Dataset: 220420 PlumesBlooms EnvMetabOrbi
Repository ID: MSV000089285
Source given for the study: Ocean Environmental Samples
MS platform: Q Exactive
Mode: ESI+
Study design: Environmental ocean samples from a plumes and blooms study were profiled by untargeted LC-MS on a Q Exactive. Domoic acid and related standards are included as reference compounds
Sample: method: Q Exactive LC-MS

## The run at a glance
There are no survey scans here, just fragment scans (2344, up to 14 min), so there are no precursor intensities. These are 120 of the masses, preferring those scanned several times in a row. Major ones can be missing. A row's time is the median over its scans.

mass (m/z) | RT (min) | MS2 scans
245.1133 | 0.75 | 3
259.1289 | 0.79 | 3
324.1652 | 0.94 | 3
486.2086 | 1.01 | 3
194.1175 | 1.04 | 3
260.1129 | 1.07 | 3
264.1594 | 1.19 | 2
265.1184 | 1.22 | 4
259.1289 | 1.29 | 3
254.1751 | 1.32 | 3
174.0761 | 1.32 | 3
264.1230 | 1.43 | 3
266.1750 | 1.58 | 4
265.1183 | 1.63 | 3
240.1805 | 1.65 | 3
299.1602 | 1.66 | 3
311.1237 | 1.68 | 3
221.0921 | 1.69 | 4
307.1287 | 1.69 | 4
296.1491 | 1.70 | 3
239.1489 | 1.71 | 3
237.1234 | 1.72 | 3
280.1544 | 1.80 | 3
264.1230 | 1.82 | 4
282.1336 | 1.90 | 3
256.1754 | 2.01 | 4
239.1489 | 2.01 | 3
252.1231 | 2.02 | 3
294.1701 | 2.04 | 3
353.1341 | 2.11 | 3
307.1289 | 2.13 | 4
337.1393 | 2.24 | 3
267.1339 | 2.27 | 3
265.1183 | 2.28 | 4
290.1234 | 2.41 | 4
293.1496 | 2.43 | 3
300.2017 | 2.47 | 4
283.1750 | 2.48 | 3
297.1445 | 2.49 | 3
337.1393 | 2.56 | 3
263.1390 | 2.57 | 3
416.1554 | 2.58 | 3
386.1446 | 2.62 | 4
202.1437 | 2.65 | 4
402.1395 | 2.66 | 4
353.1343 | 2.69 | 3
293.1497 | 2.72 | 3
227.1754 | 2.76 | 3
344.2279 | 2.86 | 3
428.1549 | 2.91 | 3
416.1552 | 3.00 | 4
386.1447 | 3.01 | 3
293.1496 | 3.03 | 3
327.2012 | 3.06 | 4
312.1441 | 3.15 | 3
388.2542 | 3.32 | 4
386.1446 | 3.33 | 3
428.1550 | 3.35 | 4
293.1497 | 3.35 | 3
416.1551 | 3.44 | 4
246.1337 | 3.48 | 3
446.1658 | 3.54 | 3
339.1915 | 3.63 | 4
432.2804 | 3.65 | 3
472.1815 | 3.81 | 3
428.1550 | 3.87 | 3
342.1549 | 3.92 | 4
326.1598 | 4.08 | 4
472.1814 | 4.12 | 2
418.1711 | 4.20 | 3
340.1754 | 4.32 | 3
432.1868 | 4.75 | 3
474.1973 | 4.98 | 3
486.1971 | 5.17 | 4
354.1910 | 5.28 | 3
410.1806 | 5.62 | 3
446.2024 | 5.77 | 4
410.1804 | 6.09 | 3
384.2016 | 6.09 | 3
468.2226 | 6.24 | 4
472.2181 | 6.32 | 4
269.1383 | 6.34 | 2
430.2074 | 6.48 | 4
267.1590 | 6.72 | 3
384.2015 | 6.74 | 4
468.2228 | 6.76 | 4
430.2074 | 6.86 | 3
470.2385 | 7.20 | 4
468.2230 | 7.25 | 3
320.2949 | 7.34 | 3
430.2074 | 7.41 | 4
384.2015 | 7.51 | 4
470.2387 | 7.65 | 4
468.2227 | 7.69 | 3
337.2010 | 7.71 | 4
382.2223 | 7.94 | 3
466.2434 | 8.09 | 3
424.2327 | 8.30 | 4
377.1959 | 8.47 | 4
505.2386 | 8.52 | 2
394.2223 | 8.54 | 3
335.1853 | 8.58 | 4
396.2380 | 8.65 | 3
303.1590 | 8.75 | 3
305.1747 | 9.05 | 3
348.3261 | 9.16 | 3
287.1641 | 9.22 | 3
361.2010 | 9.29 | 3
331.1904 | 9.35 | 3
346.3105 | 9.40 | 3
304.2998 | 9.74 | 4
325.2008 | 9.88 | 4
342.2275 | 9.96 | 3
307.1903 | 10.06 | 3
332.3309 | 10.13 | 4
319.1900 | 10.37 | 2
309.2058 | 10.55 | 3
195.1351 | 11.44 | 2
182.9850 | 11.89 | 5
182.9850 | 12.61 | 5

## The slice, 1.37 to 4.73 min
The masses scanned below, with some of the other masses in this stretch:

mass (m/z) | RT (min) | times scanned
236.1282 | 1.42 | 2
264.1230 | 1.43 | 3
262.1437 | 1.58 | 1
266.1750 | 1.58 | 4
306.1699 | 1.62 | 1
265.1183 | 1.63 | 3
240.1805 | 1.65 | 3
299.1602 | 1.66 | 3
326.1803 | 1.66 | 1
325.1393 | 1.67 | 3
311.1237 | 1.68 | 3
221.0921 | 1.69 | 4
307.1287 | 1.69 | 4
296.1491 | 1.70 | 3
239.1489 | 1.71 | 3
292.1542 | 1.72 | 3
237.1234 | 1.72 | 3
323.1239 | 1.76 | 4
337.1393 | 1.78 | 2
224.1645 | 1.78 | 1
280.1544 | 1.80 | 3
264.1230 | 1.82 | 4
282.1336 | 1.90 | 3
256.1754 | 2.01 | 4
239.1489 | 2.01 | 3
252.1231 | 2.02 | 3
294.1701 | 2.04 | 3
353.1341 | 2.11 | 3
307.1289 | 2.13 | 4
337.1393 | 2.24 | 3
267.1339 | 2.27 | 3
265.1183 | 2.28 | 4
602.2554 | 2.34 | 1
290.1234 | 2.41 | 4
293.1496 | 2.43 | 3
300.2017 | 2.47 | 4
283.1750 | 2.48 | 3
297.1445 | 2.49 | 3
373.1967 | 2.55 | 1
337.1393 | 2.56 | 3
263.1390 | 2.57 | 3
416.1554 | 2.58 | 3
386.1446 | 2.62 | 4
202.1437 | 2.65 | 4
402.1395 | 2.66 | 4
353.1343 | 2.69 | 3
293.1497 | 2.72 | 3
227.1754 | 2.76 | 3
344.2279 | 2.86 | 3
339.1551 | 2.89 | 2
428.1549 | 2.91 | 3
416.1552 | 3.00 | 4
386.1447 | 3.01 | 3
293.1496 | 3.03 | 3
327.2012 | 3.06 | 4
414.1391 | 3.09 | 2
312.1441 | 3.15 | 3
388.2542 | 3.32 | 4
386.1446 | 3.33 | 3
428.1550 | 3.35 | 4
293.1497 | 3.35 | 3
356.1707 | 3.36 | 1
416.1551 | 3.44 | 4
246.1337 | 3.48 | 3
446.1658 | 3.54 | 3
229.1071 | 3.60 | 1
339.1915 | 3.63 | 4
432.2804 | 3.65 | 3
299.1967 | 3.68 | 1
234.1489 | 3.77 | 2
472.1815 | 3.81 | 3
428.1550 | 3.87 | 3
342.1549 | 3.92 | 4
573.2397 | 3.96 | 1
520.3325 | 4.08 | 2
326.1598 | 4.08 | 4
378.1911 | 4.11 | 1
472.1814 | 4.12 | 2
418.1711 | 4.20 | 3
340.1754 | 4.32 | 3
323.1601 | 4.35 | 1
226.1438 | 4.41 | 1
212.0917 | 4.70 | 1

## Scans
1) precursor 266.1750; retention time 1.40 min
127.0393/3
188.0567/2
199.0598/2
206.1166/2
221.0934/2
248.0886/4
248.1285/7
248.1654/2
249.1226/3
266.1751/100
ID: Best ion formula, uncertain: C15H24NO3+. Confidence 0.66.
Peak assignments:
  266.1751: C15H24NO3+ precursor
  248.1654: C15H22NO2+
  206.1166: C12H16NO2+
  127.0393: C6H7O3+

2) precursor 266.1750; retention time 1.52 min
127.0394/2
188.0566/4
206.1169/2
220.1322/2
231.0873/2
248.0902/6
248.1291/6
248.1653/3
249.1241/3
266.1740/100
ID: Ion C15H24NO3+, likely [M+H]+ of C15H23NO3; structure open.

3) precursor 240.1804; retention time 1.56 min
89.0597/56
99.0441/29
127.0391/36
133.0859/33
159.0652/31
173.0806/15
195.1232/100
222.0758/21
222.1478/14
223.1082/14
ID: Ion C10H26NO5+, likely [M+NH4]+ of C10H22O5; structure open. This scan alone may not settle the call. Confidence 0.85.
Peak assignments:
  195.1232: C8H19O5+
  99.0441: C5H7O2+
  89.0597: C4H9O2+

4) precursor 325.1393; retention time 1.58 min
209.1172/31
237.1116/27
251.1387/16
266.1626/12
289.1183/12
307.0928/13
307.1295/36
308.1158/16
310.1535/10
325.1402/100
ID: Ion C15H21N2O6+, likely [M+H]+ of C15H20N2O6; structure open. This scan alone may not settle the call. Confidence 0.70.
Peak assignments:
  325.1402: C15H21N2O6+ precursor
  307.1295: C15H19N2O5+
  289.1183: C15H17N2O4+
  251.1387: C13H19N2O3+
  237.1116: C13H17O4+
  209.1172: C12H17O3+

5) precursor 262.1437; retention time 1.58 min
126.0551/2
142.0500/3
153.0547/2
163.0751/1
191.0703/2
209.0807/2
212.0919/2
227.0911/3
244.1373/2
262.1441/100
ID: Ion formula C15H20NO3+; adduct and structure open. This scan alone may not settle the call. Confidence 0.98.
Peak assignments:
  262.1441: C15H20NO3+ precursor
  191.0703: C11H11O3+
  163.0751: C10H11O2+
  153.0547: C8H9O3+
  142.0500: C6H8NO3+
  126.0551: C6H8NO2+
Ranked candidates:
  Ximoprofen, CC(C(=O)O)c1ccc(C2CCCC(=NO)C2)cc1 as [M+H]+, p=26%
  CC12OC(=O)C(CCC(=O)O)N=C1CC1CC2C1(C)C as [M+H-H2O]+, p=3%
  not listed, p=71%

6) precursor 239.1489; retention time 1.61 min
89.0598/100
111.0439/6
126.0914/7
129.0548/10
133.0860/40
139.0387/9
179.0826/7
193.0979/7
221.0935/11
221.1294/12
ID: By mass alone: 133.0860 C6H13O3+, 126.0914 C7H12NO+, 89.0598 C4H9O2+. Often a marker: 133.0860 (polyethylene glycol unit), 89.0598 (polyethylene glycol unit); isomers are possible. Tentative formulas, best first: C10H23O6+, score 0.44. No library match.

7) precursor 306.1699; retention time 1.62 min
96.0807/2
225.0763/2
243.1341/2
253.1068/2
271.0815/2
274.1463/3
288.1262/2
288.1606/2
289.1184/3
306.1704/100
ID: Best ion formula, uncertain: C17H24NO4+.

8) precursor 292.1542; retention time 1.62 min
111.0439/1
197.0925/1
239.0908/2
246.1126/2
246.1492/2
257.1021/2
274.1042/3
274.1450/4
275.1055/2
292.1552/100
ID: Ion C16H22NO4+, likely [M+H]+ of C16H21NO4; structure open. Confidence 0.74.
Peak assignments:
  292.1552: C16H22NO4+ precursor
  246.1492: C15H20NO2+
  246.1126: C14H16NO3+
  111.0439: C6H7O2+

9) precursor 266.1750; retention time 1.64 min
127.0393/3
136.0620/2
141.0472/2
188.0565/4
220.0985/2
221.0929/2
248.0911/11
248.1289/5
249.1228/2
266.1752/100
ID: Best ion formula, uncertain: C15H24NO3+.

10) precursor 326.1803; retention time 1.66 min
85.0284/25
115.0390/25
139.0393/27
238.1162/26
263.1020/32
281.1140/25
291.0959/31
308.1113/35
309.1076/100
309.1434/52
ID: By mass alone: 139.0393 C7H7O3+, 115.0390 C5H7O3+, 85.0284 C4H5O2+. No formula scored well. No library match.

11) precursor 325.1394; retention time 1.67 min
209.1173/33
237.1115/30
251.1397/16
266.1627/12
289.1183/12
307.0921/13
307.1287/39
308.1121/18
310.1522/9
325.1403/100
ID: Ion C15H21N2O6+, likely [M+H]+ of C15H20N2O6; structure open. This scan alone may not settle the call. Confidence 0.71.
Peak assignments:
  325.1403: C15H21N2O6+ precursor
  308.1121: C15H18NO6+
  307.1287: C15H19N2O5+
  289.1183: C15H17N2O4+
  251.1397: C13H19N2O3+
  237.1115: C13H17O4+
  209.1173: C12H17O3+

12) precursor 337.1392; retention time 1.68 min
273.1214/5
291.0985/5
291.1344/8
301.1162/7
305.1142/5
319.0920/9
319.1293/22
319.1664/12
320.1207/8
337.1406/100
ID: Ion C16H21N2O6+, likely [M+H]+ of C16H20N2O6; structure open. Confidence 0.84.
Peak assignments:
  337.1406: C16H21N2O6+ precursor
  319.1293: C16H19N2O5+
  305.1142: C15H17N2O5+
  291.1344: C15H19N2O4+
  291.0985: C14H15N2O5+
  273.1214: C12H19NO6+•

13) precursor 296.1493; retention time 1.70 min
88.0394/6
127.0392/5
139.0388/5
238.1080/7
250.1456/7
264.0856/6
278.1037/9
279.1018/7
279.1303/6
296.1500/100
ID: Ion C15H22NO5+, likely [M+H]+ of C15H21NO5; structure open. Confidence 0.93.
Peak assignments:
  296.1500: C15H22NO5+ precursor
  238.1080: C12H16NO4+
  139.0388: C7H7O3+
  127.0392: C6H7O3+
  88.0394: C3H6NO2+

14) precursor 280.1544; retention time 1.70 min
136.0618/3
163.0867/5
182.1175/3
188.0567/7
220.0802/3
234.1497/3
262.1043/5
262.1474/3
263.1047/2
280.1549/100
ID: Ion formula C15H22NO4+; adduct and structure open. This scan alone may not settle the call.

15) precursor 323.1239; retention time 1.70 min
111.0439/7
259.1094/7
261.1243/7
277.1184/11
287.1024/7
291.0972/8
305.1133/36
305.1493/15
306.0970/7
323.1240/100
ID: Best ion formula, uncertain: C15H19N2O6+. This scan alone may not settle the call. Confidence 0.74.
Peak assignments:
  323.1240: C15H19N2O6+ precursor
  306.0970: C15H16NO6+
  305.1133: C15H17N2O5+
  291.0972: C14H15N2O5+
  287.1024: C15H15N2O4+
  277.1184: C14H17N2O4+
  261.1243: C14H17N2O3+
  111.0439: C6H7O2+

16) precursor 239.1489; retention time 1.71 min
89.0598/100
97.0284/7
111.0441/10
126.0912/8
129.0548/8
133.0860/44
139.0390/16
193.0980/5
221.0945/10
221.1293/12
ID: By mass alone: 133.0860 C6H13O3+, 126.0912 C7H12NO+, 89.0598 C4H9O2+. Often a marker: 133.0860 (polyethylene glycol unit), 89.0598 (polyethylene glycol unit); isomers are possible. Tentative formulas, best first: C10H23O6+, score 0.49. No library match.

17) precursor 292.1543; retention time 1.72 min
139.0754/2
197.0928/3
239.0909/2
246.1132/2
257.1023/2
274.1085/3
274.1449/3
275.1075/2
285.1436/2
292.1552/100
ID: Best ion formula, uncertain: C16H22NO4+.

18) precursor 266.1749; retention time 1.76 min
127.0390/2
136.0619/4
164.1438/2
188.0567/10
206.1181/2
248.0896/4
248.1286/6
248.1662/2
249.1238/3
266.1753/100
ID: Ion formula C15H24NO3+; adduct and structure open. This scan alone may not settle the call.

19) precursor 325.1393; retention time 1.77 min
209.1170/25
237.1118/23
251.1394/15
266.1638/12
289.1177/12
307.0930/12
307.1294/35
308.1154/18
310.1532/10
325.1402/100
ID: Ion C15H21N2O6+, likely [M+H]+ of C15H20N2O6; structure open. This scan alone may not settle the call. Confidence 0.71.
Peak assignments:
  325.1402: C15H21N2O6+ precursor
  307.1294: C15H19N2O5+
  289.1177: C15H17N2O4+
  251.1394: C13H19N2O3+
  237.1118: C13H17O4+
  209.1170: C12H17O3+

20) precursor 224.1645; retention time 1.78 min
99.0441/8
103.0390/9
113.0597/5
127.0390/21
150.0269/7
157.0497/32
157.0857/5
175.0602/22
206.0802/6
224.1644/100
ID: Best ion formula, uncertain: C13H22NO2+. This spectrum alone may not be enough to confirm it.

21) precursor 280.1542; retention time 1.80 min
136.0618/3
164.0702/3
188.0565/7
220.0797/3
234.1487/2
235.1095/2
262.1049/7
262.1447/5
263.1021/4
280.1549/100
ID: Best ion formula, uncertain: C15H22NO4+.

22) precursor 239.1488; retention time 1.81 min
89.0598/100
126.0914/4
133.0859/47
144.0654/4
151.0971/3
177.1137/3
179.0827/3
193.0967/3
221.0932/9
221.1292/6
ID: [M+H]+ of C10H22O6, probably pentaethylene glycol, OCCOCCOCCOCCOCCO. Confidence 0.77.
Peak assignments:
  133.0859: C6H13O3+
  89.0598: C4H9O2+
Ranked candidates for C10H22O6 [M+H]+:
  pentaethylene glycol, OCCOCCOCCOCCOCCO, p=77%
  not listed, p=23%

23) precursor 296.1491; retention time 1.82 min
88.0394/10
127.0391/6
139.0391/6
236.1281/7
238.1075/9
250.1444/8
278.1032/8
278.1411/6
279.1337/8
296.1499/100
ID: Ion C15H22NO5+, likely [M+H]+ of C15H21NO5; structure open. Confidence 0.89.
Peak assignments:
  296.1499: C15H22NO5+ precursor
  250.1444: C14H20NO3+
  238.1075: C12H16NO4+
  236.1281: C13H18NO3+
  139.0391: C7H7O3+
  127.0391: C6H7O3+
  88.0394: C3H6NO2+

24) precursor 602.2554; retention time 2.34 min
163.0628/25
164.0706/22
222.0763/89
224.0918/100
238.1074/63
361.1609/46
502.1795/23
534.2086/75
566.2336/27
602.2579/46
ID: Losses from the precursor: 2 H2O to 566.2336. Tentative formulas, best first: C26H40N3O13+, score 0.14. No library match.

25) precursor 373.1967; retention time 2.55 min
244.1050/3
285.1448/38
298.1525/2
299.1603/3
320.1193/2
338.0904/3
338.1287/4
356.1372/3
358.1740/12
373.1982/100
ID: Ion C17H29N2O7+, likely [M+H]+ of C17H28N2O7; structure open. Confidence 0.90.
Peak assignments:
  373.1982: C17H29N2O7+ precursor
  358.1740: C16H26N2O7+•
  299.1603: C14H23N2O5+
  285.1448: C13H21N2O5+

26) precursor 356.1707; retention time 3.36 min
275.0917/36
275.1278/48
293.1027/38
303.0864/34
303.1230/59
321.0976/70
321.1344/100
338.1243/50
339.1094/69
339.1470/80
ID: Ion formula C17H26NO7+; adduct and structure open. Confidence 1.00.
Peak assignments:
  303.1230: C17H19O5+
  293.1027: C15H17O6+
  275.1278: C16H19O4+
  275.0917: C15H15O5+

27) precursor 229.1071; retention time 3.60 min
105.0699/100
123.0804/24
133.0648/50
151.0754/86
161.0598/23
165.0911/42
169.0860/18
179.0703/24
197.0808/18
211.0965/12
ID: Ion formula C11H17O5+; adduct and structure open. Confidence 1.00.
Peak assignments:
  211.0965: C11H15O4+
  197.0808: C10H13O4+
  179.0703: C10H11O3+
  169.0860: C9H13O3+
  165.0911: C10H13O2+
  161.0598: C10H9O2+
  151.0754: C9H11O2+
  133.0648: C9H9O+
  123.0804: C8H11O+
  105.0699: C8H9+

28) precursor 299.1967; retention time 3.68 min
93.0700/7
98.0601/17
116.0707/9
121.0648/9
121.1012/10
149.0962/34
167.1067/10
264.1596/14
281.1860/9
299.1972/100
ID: Formula C15H26N2O4 ([M+H]+), rings plus double bonds: 4. No structure assigned.
Peak assignments:
  299.1972: C15H27N2O4+ precursor
  281.1860: C15H25N2O3+
  264.1596: C15H22NO3+
  167.1067: C10H15O2+
  149.0962: C10H13O+
  121.1012: C9H13+
  121.0648: C8H9O+
  116.0707: C5H10NO2+
  98.0601: C5H8NO+
  93.0700: C7H9+

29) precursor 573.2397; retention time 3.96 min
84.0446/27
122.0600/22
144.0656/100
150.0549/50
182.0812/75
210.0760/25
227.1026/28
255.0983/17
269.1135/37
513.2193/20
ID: Ion formula C24H37N4O12+; adduct and structure open. Confidence 0.91.
Peak assignments:
  513.2193: C22H33N4O10+
  269.1135: C12H17N2O5+
  255.0983: C11H15N2O5+
  227.1026: C10H15N2O4+
  210.0760: C10H12NO4+
  182.0812: C9H12NO3+
  150.0549: C8H8NO2+
  144.0656: C6H10NO3+
  122.0600: C7H8NO+
  84.0446: C4H6NO+

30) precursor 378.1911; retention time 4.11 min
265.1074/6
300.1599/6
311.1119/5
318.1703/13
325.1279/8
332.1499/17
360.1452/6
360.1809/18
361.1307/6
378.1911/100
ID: Best ion formula, uncertain: C20H28NO6+. Confidence 0.88.
Peak assignments:
  378.1911: C20H28NO6+ precursor
  360.1809: C20H26NO5+
  332.1499: C18H22NO5+
  318.1703: C18H24NO4+
  300.1599: C18H22NO3+
  265.1074: C14H17O5+

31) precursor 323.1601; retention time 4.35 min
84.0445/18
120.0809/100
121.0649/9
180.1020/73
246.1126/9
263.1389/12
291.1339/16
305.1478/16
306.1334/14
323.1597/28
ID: Ion C16H23N2O5+, likely [M+H]+ of C16H22N2O5; structure open. Confidence 0.96.
Peak assignments:
  323.1597: C16H23N2O5+ precursor
  306.1334: C16H20NO5+
  291.1339: C15H19N2O4+
  263.1389: C14H19N2O3+
  246.1126: C14H16NO3+
  180.1020: C10H14NO2+
  121.0649: C8H9O+
  120.0809: C8H10N+
  84.0445: C4H6NO+
Ranked candidates for C16H22N2O5 [M+H]+:
  COC(=O)C(N)CCC(=O)NC(Cc1ccccc1)C(=O)OC (in silico), p=19%
  not listed, p=81%

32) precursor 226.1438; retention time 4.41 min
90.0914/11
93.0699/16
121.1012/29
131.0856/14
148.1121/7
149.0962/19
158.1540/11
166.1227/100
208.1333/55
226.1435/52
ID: Ion formula C12H20NO3+; adduct and structure open. Confidence 0.99.
Peak assignments:
  226.1435: C12H20NO3+ precursor
  208.1333: C12H18NO2+
  166.1227: C10H16NO+
  149.0962: C10H13O+
  148.1121: C10H14N+
  131.0856: C10H11+
  121.1012: C9H13+
  93.0699: C7H9+
  90.0914: C4H12NO+

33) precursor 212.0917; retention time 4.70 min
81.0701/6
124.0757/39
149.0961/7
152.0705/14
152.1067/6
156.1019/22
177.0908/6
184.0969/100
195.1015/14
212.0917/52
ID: Ion formula C10H14NO4+; adduct and structure open. Confidence 0.99.
Peak assignments:
  212.0917: C10H14NO4+ precursor
  184.0969: C9H14NO3+
  156.1019: C8H14NO2+
  152.0705: C8H10NO2+
  124.0757: C7H10NO+
  81.0701: C6H9+

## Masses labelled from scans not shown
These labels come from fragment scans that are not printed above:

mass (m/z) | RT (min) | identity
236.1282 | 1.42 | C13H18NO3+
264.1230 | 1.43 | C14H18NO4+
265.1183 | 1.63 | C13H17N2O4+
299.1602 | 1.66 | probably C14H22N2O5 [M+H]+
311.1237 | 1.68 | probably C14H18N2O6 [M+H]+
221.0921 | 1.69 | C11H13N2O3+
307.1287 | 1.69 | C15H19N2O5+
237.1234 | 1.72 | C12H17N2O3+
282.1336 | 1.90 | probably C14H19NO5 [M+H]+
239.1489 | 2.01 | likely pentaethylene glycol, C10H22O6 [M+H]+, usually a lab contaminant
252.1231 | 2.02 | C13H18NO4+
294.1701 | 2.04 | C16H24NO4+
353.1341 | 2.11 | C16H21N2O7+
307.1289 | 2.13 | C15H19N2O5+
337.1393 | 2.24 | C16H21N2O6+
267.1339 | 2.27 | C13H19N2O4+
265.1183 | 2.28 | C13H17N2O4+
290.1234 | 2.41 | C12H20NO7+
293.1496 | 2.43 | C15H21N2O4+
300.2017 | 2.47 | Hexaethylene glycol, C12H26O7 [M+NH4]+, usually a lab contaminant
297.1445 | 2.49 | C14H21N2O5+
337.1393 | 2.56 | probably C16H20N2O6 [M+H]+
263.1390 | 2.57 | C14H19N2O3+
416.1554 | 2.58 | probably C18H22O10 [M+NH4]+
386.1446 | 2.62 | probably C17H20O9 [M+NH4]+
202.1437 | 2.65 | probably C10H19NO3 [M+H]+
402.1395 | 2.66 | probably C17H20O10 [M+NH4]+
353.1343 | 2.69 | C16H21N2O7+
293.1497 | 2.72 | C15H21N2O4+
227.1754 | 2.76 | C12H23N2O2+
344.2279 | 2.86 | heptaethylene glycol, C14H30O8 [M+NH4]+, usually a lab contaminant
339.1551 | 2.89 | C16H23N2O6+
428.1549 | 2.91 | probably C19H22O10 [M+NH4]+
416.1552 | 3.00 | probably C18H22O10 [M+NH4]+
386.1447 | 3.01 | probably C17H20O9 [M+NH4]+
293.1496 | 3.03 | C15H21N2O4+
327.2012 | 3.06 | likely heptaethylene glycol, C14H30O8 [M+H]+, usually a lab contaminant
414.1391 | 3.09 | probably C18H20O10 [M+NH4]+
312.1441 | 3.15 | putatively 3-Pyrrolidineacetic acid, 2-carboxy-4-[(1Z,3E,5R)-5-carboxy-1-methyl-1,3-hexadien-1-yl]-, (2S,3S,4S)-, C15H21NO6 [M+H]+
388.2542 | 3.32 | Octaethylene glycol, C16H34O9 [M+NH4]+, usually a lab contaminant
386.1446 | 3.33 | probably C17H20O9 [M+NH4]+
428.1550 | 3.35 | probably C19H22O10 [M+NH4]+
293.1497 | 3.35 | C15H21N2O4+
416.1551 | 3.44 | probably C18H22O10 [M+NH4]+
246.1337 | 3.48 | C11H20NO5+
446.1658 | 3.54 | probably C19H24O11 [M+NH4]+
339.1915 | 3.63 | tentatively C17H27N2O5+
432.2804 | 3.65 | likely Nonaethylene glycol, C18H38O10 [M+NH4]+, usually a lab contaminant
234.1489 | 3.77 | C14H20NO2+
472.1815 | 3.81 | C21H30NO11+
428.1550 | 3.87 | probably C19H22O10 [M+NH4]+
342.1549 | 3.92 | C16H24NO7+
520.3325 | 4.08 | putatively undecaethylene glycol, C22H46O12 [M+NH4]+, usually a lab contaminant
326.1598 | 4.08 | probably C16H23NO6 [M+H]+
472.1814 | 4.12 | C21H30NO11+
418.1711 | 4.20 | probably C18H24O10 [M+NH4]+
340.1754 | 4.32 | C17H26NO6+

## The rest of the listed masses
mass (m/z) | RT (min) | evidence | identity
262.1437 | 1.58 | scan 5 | probably C15H20NO3+
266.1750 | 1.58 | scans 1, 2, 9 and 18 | probably C15H23NO3 [M+H]+
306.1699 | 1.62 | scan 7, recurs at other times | tentatively C17H24NO4+ (perhaps background, or a peak's tail)
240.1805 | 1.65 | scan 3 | probably C10H22O5 [M+NH4]+
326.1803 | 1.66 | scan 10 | unknown
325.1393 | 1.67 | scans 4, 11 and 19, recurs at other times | probably C15H20N2O6 [M+H]+ (perhaps background, or a peak's tail)
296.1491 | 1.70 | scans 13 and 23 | probably C15H21NO5 [M+H]+
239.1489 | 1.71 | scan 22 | likely pentaethylene glycol, C10H22O6 [M+H]+, usually a lab contaminant
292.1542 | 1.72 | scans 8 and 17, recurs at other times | probably C16H21NO4 [M+H]+ (perhaps background, or a peak's tail)
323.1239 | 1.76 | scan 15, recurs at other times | tentatively C15H19N2O6+ (perhaps background, or a peak's tail)
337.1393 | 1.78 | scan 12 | probably C16H20N2O6 [M+H]+
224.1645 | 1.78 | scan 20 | tentatively C13H22NO2+
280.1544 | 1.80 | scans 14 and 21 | probably C15H22NO4+
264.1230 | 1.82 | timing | probably [M+H-H2O]+ of the molecule that gives 282.1336 (C14H19NO5)
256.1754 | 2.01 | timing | probably [M+NH4]+ of the molecule that gives 239.1489 (likely pentaethylene glycol), usually a lab contaminant
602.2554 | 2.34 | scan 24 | unknown
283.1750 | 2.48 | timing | probably [M+H]+ of the molecule that gives 300.2017 (Hexaethylene glycol), usually a lab contaminant
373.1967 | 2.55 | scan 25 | probably C17H28N2O7 [M+H]+
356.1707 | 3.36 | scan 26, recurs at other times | C17H26NO7+ (perhaps background, or a peak's tail)
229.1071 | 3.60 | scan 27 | C11H17O5+
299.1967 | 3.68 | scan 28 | probably C15H26N2O4 [M+H]+
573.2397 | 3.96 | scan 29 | C24H37N4O12+
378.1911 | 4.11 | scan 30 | tentatively C20H28NO6+
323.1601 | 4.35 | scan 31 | probably C16H22N2O5 [M+H]+
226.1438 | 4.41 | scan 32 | C12H20NO3+
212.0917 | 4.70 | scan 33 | C10H14NO4+

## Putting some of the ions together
- At 1.90 min, 2 masses probably come from one molecule, C14H19NO5: 282.1336 [M+H]+ and 264.1230 [M+H-H2O]+.
- At 2.01 min, 2 masses probably come from one molecule, likely pentaethylene glycol (C10H22O6), usually a lab contaminant: 239.1489 [M+H]+ and 256.1754 [M+NH4]+.
- At 2.47 min, 2 masses probably come from one molecule, Hexaethylene glycol (C12H26O7), usually a lab contaminant: 300.2017 [M+NH4]+ and 283.1750 [M+H]+.